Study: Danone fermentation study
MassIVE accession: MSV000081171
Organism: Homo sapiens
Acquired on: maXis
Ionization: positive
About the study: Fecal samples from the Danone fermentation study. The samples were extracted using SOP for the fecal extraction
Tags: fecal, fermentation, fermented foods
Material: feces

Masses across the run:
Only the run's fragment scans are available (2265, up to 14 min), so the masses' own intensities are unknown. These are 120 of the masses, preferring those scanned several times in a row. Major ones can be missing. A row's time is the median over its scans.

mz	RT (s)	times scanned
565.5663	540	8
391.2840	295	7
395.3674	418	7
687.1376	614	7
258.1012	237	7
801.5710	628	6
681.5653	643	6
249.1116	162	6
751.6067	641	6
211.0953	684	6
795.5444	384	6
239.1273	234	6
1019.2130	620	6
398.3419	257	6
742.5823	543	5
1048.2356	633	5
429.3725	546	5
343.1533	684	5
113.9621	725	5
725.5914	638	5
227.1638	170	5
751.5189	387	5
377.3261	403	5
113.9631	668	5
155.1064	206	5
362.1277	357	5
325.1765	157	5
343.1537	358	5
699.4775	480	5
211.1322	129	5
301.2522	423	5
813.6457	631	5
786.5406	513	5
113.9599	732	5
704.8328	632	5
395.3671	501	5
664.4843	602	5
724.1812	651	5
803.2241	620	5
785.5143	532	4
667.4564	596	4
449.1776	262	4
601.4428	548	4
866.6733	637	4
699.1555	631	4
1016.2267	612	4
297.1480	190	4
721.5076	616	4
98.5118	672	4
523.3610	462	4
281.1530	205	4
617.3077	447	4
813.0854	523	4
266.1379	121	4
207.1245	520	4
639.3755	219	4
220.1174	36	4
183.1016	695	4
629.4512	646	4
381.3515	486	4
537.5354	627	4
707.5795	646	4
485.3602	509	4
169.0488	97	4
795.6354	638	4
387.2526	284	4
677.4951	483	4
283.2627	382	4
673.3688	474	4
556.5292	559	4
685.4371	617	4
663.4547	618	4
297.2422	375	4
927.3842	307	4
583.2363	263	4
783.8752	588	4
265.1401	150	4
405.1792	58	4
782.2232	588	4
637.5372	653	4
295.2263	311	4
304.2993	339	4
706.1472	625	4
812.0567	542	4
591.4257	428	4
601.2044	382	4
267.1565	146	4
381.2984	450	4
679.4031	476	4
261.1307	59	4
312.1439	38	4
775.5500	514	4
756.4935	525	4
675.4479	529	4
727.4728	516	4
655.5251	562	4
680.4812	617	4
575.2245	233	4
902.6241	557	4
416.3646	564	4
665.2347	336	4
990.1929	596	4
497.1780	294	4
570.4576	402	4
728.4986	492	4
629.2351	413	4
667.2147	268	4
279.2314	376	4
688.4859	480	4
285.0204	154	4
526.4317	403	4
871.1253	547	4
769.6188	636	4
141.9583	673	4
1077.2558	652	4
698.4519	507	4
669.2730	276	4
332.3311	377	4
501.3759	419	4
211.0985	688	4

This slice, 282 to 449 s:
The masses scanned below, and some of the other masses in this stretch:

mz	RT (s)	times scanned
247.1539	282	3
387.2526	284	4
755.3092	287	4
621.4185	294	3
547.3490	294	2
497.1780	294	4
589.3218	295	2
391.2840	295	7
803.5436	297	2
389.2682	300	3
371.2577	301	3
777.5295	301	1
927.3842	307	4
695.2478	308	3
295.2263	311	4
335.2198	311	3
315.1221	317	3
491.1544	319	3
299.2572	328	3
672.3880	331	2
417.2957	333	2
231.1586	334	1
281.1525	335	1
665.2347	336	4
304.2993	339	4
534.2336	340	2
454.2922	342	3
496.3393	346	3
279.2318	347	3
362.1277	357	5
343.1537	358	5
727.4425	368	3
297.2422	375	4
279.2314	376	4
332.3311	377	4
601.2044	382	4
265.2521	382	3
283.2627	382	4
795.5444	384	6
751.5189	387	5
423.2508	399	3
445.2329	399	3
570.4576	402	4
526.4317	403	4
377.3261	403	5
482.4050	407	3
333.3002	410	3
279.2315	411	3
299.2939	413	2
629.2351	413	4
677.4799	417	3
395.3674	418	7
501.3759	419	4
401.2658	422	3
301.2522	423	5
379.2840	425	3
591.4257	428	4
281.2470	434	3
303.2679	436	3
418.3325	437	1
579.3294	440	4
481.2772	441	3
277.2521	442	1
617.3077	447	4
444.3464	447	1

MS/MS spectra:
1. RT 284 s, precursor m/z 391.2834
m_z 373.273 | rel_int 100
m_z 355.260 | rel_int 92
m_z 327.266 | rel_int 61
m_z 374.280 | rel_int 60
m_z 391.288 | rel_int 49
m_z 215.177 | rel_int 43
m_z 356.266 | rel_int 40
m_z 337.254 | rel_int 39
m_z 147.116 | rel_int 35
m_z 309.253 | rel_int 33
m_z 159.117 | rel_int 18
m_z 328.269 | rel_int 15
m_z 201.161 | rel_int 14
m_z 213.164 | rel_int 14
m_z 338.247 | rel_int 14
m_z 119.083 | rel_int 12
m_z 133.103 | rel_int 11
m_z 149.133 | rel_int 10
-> Ion formula C24H39O4+; adduct and structure open. This scan alone may not settle the call. Estimated probability 0.98.
Assigned peaks: 147.116 C11H15+; 149.133 C11H17+; 159.117 C12H15+; 213.164 C16H21+; 327.266 C23H35O+ (loss of CH2O2 + H2O); 337.254 C24H33O+ (loss of 3 H2O); 373.273 C24H37O3+ (loss of H2O); 374.280 C24H38O3+•; 391.288 precursor

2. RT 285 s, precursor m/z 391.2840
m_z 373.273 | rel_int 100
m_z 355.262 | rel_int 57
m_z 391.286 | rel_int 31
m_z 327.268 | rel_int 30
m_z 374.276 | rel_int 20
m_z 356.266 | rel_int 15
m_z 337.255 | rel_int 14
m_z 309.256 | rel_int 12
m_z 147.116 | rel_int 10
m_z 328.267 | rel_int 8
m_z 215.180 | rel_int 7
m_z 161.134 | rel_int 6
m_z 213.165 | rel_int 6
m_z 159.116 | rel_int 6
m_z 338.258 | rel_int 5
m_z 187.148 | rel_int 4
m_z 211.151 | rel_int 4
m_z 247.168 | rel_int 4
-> Tentatively 12-Ketolithocholic acid, CC(CCC(=O)O)C1CCC2C3CCC4CC(O)CCC4(C)C3CC(=O)C12C (C24H38O4, [M+H]+). Estimated probability 0.58. Likely class: Steroids and steroid derivatives.
Ranked candidates for C24H38O4 [M+H]+: 12-Ketolithocholic acid, CC(CCC(=O)O)C1CCC2C3CCC4CC(O)CCC4(C)C3CC(=O)C12C, p=58%; CC(CCC(=O)O)C1CCC2C3CCC4CCCCC4(C)C3C(=O)C(O)C12C, p=7%; 3beta-Hydroxy-11-oxo-5beta-cholan-24-oic Acid, CC(CCC(=O)O)C1CCC2C3CCC4CC(O)CCC4(C)C3C(=O)CC12C, p=4%; 3a,7k-chenodeoxy-cholic-acid, CC(CCC(=O)O)C1CCC2C3C(=O)CC4CC(O)CCC4(C)C3CCC12C, p=4%; 7beta-Hydroxy-12-oxo-5beta-cholan-24-oic Acid, CC(CCC(=O)O)C1CCC2C3C(O)CC4CCCCC4(C)C3CC(=O)C12C, p=4%; other, p=23%
Assigned peaks: 147.116 C11H15+; 159.116 C12H15+; 187.148 C14H19+; 213.165 C16H21+; 215.180 C16H23+; 309.256 C23H33+; 327.268 C23H35O+ (loss of CH2O2 + H2O); 355.262 C24H35O2+ (loss of 2 H2O); 373.273 C24H37O3+ (loss of H2O); 391.286 precursor

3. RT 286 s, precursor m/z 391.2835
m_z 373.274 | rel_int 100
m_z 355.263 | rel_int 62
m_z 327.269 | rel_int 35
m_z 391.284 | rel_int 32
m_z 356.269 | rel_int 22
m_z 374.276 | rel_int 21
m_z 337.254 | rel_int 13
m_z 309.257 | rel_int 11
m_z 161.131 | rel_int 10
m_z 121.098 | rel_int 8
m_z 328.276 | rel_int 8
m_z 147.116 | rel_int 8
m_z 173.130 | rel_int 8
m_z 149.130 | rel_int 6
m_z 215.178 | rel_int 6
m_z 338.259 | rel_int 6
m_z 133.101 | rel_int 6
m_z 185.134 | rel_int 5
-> Tentatively 12-Ketolithocholic acid, CC(CCC(=O)O)C1CCC2C3CCC4CC(O)CCC4(C)C3CC(=O)C12C (C24H38O4, [M+H]+). Estimated probability 0.58. Likely class: Steroids and steroid derivatives.
Ranked candidates for C24H38O4 [M+H]+: 12-Ketolithocholic acid, CC(CCC(=O)O)C1CCC2C3CCC4CC(O)CCC4(C)C3CC(=O)C12C, p=58%; CC(CCC(=O)O)C1CCC2C3CCC4CCCCC4(C)C3C(=O)C(O)C12C, p=7%; 3beta-Hydroxy-11-oxo-5beta-cholan-24-oic Acid, CC(CCC(=O)O)C1CCC2C3CCC4CC(O)CCC4(C)C3C(=O)CC12C, p=4%; 3a,7k-chenodeoxy-cholic-acid, CC(CCC(=O)O)C1CCC2C3C(=O)CC4CC(O)CCC4(C)C3CCC12C, p=4%; 7beta-Hydroxy-12-oxo-5beta-cholan-24-oic Acid, CC(CCC(=O)O)C1CCC2C3C(O)CC4CCCCC4(C)C3CC(=O)C12C, p=4%; other, p=23%
Assigned peaks: 133.101 C10H13+; 147.116 C11H15+; 215.178 C16H23+; 309.257 C23H33+; 327.269 C23H35O+ (loss of CH2O2 + H2O); 355.263 C24H35O2+ (loss of 2 H2O); 373.274 C24H37O3+ (loss of H2O); 391.284 precursor

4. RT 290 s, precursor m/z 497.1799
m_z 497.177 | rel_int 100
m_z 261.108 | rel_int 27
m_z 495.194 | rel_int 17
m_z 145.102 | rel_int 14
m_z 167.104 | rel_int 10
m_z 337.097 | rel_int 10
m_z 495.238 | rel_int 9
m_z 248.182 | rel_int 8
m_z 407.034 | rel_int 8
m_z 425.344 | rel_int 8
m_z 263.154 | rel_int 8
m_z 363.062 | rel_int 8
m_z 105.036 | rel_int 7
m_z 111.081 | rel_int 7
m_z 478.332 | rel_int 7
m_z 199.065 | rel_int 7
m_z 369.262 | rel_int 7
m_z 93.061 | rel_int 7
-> Tentative composition C25H30NaO9+. This scan alone may not settle the call.

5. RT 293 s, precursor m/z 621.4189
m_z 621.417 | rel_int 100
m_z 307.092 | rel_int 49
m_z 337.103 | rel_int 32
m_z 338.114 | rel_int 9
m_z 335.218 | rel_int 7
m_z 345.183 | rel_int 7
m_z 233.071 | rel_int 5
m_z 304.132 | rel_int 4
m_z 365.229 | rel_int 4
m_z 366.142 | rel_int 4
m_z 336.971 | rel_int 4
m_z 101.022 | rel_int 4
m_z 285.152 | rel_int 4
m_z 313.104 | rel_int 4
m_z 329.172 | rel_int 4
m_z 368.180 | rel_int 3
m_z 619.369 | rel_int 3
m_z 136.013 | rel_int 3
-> Tentative composition C30H62NaO11+. Another ion of the same compound would help confirm this.

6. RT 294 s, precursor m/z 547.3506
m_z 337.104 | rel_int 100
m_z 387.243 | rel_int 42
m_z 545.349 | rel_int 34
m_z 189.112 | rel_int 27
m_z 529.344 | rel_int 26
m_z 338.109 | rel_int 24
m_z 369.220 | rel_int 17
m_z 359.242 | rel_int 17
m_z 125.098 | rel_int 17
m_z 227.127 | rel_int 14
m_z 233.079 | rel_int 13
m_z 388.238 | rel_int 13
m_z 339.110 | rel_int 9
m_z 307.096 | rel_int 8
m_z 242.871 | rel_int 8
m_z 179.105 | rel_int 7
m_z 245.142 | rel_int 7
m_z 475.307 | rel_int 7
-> Tentative composition C28H51O10+. This scan alone may not settle the call. Some main peaks are unassigned, so the spectrum may be mixed.

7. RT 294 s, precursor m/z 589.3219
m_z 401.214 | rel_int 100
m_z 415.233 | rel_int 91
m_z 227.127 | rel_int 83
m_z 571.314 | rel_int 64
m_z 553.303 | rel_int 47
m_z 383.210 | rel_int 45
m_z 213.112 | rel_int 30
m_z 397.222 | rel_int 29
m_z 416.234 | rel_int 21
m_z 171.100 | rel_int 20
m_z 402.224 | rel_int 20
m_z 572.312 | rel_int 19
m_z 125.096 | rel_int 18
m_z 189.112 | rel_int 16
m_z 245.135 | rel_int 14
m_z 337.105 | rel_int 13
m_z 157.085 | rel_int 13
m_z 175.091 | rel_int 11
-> Tentative composition C29H49O12+.
Assigned peaks: 125.096 C8H13O+; 157.085 C8H13O3+; 171.100 C9H15O3+; 189.112 C9H17O4+; 213.112 C11H17O4+; 227.127 C12H19O4+; 397.222 C21H33O7+; 401.214 C20H33O8+; 402.224 C20H34O8+•; 415.233 C21H35O8+; 571.314 C29H47O11+ (loss of H2O)

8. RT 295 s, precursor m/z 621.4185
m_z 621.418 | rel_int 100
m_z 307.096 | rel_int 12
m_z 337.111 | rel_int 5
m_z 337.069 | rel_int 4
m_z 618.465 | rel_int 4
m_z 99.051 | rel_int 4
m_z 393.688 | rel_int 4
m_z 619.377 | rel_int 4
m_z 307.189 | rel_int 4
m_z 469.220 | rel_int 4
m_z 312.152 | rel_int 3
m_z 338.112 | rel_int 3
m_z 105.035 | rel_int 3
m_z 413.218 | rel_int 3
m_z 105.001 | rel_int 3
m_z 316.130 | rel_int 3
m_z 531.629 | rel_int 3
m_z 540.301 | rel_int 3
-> Tentative composition C30H62NaO11+. Another ion of the same compound would help confirm this.

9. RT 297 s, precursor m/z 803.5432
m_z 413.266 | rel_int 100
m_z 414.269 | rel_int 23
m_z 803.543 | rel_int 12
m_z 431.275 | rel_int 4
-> Comes out with scan 2, and the two masses fit one molecule, C24H38O4, as [M+H]+ there and [2M+Na]+ here. The ion is then C48H76NaO8+.

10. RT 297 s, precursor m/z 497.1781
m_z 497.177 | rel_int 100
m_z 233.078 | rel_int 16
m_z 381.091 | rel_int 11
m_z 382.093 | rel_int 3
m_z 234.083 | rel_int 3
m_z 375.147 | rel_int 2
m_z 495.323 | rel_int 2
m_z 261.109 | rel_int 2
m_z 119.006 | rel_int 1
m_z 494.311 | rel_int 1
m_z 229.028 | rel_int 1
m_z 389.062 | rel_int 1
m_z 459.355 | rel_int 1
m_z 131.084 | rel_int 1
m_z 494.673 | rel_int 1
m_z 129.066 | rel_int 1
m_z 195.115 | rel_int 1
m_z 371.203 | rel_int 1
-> Tentative composition C25H30NaO9+.

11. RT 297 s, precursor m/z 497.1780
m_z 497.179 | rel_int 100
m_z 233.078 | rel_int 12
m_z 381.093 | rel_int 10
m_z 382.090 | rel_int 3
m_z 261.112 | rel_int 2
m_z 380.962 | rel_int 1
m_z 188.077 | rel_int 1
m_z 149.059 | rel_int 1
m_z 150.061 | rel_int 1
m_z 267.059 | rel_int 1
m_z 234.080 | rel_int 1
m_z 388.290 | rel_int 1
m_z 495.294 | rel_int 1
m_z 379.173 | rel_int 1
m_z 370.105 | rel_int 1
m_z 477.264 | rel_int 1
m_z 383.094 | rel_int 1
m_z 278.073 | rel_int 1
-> Tentative composition C25H30NaO9+. This scan alone may not settle the call. Estimated probability 0.80.
Assigned peaks: 149.059 C9H9O2+; 233.078 C11H14NaO4+; 261.112 C15H17O4+; 381.093 C19H18NaO7+; 497.179 precursor

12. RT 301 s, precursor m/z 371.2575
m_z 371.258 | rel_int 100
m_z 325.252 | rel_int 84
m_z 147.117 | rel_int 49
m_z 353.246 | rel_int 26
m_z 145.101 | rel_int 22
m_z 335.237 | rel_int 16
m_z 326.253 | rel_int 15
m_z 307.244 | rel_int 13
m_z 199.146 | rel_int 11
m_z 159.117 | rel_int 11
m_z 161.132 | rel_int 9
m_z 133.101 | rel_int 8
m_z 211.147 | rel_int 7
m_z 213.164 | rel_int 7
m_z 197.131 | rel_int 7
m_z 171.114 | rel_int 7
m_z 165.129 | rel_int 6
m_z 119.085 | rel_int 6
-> Ion formula C24H35O3+; adduct and structure open. Estimated probability 1.00.
Assigned peaks: 119.085 C9H11+; 133.101 C10H13+; 145.101 C11H13+; 147.117 C11H15+; 159.117 C12H15+; 161.132 C12H17+; 197.131 C15H17+; 211.147 C16H19+; 213.164 C16H21+; 325.252 C23H33O+ (loss of CH2O2); 335.237 C24H31O+ (loss of 2 H2O); 353.246 C24H33O2+ (loss of H2O); 371.258 precursor

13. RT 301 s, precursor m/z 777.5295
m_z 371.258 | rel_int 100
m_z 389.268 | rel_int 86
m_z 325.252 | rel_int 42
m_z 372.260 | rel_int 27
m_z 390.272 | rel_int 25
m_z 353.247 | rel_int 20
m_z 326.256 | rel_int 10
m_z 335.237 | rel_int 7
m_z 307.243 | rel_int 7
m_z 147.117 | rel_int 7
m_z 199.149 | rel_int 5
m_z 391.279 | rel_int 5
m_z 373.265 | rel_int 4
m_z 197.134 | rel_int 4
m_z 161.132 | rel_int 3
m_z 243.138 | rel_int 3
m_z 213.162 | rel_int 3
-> Ion formula C48H73O8+; adduct and structure open. Estimated probability 1.00.
Assigned peaks: 147.117 C11H15+; 307.243 C23H31+; 325.252 C23H33O+; 335.237 C24H31O+; 353.247 C24H33O2+; 371.258 C24H35O3+; 389.268 C24H37O4+

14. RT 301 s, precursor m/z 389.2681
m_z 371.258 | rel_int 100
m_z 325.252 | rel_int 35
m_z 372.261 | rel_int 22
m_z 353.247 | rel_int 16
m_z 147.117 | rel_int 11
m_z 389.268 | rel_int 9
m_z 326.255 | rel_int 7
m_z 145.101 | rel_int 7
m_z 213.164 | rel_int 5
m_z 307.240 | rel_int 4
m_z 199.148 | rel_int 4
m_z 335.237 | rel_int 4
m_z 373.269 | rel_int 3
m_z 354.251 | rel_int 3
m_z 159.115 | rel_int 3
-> Ion formula C24H37O4+; adduct and structure open. Estimated probability 1.00.
Assigned peaks: 145.101 C11H13+; 147.117 C11H15+; 213.164 C16H21+; 307.240 C23H31+; 325.252 C23H33O+ (loss of CH2O2 + H2O); 353.247 C24H33O2+ (loss of 2 H2O); 371.258 C24H35O3+ (loss of H2O); 389.268 precursor

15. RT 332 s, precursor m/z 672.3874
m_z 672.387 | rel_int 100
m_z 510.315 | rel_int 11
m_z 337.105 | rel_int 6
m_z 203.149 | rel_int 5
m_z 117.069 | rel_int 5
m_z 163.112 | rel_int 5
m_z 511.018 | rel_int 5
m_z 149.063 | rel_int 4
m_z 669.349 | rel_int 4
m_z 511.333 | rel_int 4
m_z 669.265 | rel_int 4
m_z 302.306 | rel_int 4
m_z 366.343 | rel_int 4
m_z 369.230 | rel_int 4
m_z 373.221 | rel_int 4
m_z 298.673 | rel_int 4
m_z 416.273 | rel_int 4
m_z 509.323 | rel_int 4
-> Fragments with one fitting formula: 163.112 C11H15O+, 117.069 C9H9+. No formula scored well. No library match.

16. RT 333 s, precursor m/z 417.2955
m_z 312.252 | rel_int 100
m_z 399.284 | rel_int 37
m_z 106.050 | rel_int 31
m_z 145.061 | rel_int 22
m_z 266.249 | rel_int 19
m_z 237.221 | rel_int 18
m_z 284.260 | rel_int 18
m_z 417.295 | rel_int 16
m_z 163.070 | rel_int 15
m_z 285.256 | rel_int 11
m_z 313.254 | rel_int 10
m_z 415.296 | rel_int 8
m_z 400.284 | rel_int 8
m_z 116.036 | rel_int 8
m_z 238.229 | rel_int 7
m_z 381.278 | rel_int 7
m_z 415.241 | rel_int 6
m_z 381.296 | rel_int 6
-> Ion C21H41N2O6+, likely [M+H]+ of C21H40N2O6; structure open. Estimated probability 0.96.
Ranked candidates for C21H40N2O6 [M+H]+: CCCCCCCCCCCCCC(O)CC(=O)NCC(=O)NC(CO)C(=O)O (in silico), p=20%; CC(C)CCCCCCCCCCC(O)CC(=O)NCC(=O)NC(CO)C(=O)O (in silico), p=4%; other, p=76%
Assigned peaks: 106.050 C3H8NO3+; 145.061 C5H9N2O3+; 163.070 C5H11N2O4+; 237.221 C16H29O+; 266.249 C17H32NO+; 312.252 C18H34NO3+; 399.284 C21H39N2O5+ (loss of H2O); 417.295 precursor

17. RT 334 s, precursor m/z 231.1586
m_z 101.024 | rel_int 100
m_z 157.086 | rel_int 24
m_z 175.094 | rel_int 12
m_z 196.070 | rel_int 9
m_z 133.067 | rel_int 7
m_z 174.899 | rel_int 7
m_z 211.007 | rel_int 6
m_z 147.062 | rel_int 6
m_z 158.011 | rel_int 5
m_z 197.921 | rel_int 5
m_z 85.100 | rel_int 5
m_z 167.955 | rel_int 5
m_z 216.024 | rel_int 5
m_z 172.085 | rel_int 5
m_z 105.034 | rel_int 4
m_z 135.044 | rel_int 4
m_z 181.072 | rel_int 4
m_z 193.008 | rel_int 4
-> Ion C12H23O4+, likely [M+H]+ of C12H22O4; structure open. Estimated probability 0.98.
Ranked candidates for C12H22O4 [M+H]+: Dibutyl succinate, CCCCOC(=O)CCC(=O)OCCCC, p=47%; other, p=53%
Assigned peaks: 85.100 C6H13+; 101.024 C4H5O3+; 105.034 C7H5O+; 157.086 C8H13O3+ (loss of C4H10O)

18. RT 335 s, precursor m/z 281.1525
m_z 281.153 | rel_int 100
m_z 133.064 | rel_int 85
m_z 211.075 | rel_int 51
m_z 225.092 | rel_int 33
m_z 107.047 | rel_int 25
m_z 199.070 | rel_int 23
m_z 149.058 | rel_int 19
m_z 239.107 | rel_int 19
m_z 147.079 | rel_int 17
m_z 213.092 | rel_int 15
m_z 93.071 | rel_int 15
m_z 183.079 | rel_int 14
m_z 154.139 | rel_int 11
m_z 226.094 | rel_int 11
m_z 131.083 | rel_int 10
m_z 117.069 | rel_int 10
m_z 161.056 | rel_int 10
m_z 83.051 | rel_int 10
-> Ion formula C19H21O2+; adduct and structure open. Estimated probability 0.97.
Assigned peaks: 117.069 C9H9+; 133.064 C9H9O+; 147.079 C10H11O+; 183.079 C13H11O+ (loss of C6H10O); 211.075 C14H11O2+ (loss of C5H10); 213.092 C14H13O2+ (loss of C5H8); 239.107 C16H15O2+ (loss of C3H6); 281.153 precursor

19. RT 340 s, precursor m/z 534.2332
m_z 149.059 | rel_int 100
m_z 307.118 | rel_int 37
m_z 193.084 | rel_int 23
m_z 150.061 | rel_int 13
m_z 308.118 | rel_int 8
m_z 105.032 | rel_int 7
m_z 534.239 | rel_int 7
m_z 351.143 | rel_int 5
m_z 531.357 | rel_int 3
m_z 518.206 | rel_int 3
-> Ion C27H36NO10+, likely [M+NH4]+ of C27H32O10; structure open. Estimated probability 0.95.
Ranked candidates for C27H32O10 [M+NH4]+: O=C(CCCC(=O)OCCOCCOC(=O)c1ccccc1)OCCOCCOC(=O)c1ccccc1 (in silico), p=20%; other, p=80%
Assigned peaks: 149.059 C9H9O2+; 307.118 C16H19O6+; 351.143 C18H23O7+

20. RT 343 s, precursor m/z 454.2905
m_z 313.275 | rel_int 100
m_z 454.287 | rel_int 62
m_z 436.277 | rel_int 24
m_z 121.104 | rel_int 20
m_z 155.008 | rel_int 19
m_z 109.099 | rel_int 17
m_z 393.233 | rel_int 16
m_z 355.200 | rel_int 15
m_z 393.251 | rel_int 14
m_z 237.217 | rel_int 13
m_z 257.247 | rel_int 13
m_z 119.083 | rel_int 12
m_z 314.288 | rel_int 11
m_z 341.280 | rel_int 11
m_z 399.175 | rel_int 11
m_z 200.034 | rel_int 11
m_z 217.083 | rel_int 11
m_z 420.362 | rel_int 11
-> Lipid: LPE 16:0 (C21H44NO7P, [M+H]+).
Assigned peaks: 217.083 C6H18O6P+; 257.247 C16H33O2+; 313.275 C19H37O3+; 454.287 precursor

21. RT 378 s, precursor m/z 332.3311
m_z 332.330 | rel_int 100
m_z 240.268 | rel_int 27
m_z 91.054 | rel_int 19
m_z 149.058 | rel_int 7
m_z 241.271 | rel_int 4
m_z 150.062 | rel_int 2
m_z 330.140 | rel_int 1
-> Ion formula C23H42N+; adduct and structure open. Estimated probability 1.00. Likely class: Benzene and substituted derivatives.
Assigned peaks: 91.054 C7H7+; 240.268 C16H34N+ (loss of C7H8); 332.330 precursor

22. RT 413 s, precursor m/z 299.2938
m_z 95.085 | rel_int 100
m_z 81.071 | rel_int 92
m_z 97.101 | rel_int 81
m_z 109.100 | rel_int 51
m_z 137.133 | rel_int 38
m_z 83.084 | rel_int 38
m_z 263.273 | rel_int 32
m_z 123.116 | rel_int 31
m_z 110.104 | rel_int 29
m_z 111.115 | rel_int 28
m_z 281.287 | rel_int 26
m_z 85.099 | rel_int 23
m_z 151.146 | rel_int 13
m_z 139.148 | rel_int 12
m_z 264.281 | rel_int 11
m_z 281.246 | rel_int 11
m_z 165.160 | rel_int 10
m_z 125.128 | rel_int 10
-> Ion formula C19H39O2+; adduct and structure open. Estimated probability 1.00.
Assigned peaks: 81.071 C6H9+; 83.084 C6H11+; 95.085 C7H11+; 97.101 C7H13+; 109.100 C8H13+; 123.116 C9H15+; 137.133 C10H17+; 139.148 C10H19+; 263.273 C19H35+ (loss of 2 H2O)

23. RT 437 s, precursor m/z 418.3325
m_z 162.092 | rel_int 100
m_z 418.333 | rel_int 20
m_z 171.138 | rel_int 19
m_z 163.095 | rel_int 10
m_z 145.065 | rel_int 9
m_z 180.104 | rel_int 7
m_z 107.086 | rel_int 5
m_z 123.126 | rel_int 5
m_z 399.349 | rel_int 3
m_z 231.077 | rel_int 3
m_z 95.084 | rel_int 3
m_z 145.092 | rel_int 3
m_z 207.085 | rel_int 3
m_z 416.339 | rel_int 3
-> Tentative composition C26H44NO3+. The call may need more than this one scan. Estimated probability 0.53.
Assigned peaks: 107.086 C8H11+; 145.065 C10H9O+; 162.092 C10H12NO+; 171.138 C10H19O2+; 418.333 precursor

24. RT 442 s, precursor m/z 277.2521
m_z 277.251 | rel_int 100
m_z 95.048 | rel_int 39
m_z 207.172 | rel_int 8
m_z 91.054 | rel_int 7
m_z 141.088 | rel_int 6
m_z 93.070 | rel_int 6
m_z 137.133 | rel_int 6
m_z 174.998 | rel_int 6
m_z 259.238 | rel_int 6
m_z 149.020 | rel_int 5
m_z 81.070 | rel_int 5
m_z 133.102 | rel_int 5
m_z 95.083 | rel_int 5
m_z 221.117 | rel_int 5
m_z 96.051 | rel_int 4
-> Ion formula C19H33O+; adduct and structure open. Estimated probability 0.96.
Assigned peaks: 81.070 C6H9+; 91.054 C7H7+; 93.070 C7H9+; 95.048 C6H7O+; 133.102 C10H13+; 137.133 C10H17+; 277.251 precursor

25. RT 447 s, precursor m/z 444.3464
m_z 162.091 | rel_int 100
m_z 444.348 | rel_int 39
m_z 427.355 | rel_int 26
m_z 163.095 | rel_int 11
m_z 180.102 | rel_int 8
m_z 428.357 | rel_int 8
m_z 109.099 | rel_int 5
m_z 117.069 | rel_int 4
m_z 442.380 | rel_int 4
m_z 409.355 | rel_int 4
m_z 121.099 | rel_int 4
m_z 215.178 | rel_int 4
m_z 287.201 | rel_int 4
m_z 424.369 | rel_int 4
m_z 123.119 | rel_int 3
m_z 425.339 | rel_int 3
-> Ion formula C28H46NO3+; adduct and structure open. Estimated probability 0.96.
Assigned peaks: 117.069 C9H9+; 162.091 C10H12NO+; 180.102 C10H14NO2+; 444.348 precursor

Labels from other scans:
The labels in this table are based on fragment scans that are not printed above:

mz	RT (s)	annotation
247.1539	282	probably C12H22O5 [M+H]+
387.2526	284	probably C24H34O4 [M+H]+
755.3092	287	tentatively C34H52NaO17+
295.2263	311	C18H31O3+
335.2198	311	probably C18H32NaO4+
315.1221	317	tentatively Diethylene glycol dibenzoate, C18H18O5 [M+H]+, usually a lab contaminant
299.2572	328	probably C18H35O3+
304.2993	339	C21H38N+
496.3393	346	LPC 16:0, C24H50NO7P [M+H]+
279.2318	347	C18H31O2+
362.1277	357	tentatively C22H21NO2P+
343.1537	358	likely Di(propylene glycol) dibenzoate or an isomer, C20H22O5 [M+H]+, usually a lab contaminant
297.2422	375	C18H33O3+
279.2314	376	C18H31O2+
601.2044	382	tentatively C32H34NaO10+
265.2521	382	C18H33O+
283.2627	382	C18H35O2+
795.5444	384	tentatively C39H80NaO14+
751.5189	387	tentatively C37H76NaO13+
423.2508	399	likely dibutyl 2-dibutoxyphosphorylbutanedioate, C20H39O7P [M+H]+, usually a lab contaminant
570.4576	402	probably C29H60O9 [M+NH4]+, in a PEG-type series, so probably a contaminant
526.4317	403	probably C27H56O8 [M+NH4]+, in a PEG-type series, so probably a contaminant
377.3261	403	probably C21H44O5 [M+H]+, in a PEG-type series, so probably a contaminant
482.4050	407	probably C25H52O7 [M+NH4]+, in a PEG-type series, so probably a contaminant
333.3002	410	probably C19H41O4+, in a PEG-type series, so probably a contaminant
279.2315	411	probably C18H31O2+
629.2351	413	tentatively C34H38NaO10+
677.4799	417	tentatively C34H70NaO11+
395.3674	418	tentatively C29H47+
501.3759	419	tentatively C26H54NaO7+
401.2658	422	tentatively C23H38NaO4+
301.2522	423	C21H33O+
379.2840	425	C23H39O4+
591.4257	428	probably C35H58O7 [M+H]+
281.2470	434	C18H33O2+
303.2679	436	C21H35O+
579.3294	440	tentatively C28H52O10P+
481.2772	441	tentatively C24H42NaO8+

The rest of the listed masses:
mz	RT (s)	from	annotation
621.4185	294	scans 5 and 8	tentatively C30H62NaO11+
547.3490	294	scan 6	tentatively C28H51O10+ (the spectrum may be mixed)
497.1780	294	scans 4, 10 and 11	tentatively C25H30NaO9+
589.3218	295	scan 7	tentatively C29H49O12+
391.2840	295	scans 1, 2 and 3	tentatively 12-Ketolithocholic acid, C24H38O4 [M+H]+
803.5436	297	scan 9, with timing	probably [2M+Na]+ of the molecule that gives 391.2840 (tentatively 12-Ketolithocholic acid)
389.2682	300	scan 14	C24H37O4+
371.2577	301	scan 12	C24H35O3+
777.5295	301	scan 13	C48H73O8+
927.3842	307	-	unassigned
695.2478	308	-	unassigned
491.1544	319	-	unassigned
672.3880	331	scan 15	unassigned
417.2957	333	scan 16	probably C21H40N2O6 [M+H]+
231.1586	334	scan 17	probably C12H22O4 [M+H]+
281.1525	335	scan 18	C19H21O2+
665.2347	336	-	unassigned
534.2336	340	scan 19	probably C27H32O10 [M+NH4]+
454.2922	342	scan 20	LPE 16:0, C21H44NO7P [M+H]+
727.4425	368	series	probably a PEG-type polymer or detergent, one of a series with steps of C2H4O
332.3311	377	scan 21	C23H42N+
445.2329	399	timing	probably [M+Na]+ of the molecule that gives 423.2508 (likely dibutyl 2-dibutoxyphosphorylbutanedioate), usually a lab contaminant
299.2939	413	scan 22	C19H39O2+
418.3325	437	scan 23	tentatively C26H44NO3+
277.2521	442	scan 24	C19H33O+
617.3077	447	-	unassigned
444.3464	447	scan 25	C28H46NO3+

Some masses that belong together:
- At 295 s, 2 masses probably come from one molecule, tentatively 12-Ketolithocholic acid (C24H38O4): 391.2840 [M+H]+ and 803.5436 [2M+Na]+.
- At 399 s, 2 masses probably come from one molecule, likely dibutyl 2-dibutoxyphosphorylbutanedioate (C20H39O7P), usually a lab contaminant: 423.2508 [M+H]+ and 445.2329 [M+Na]+.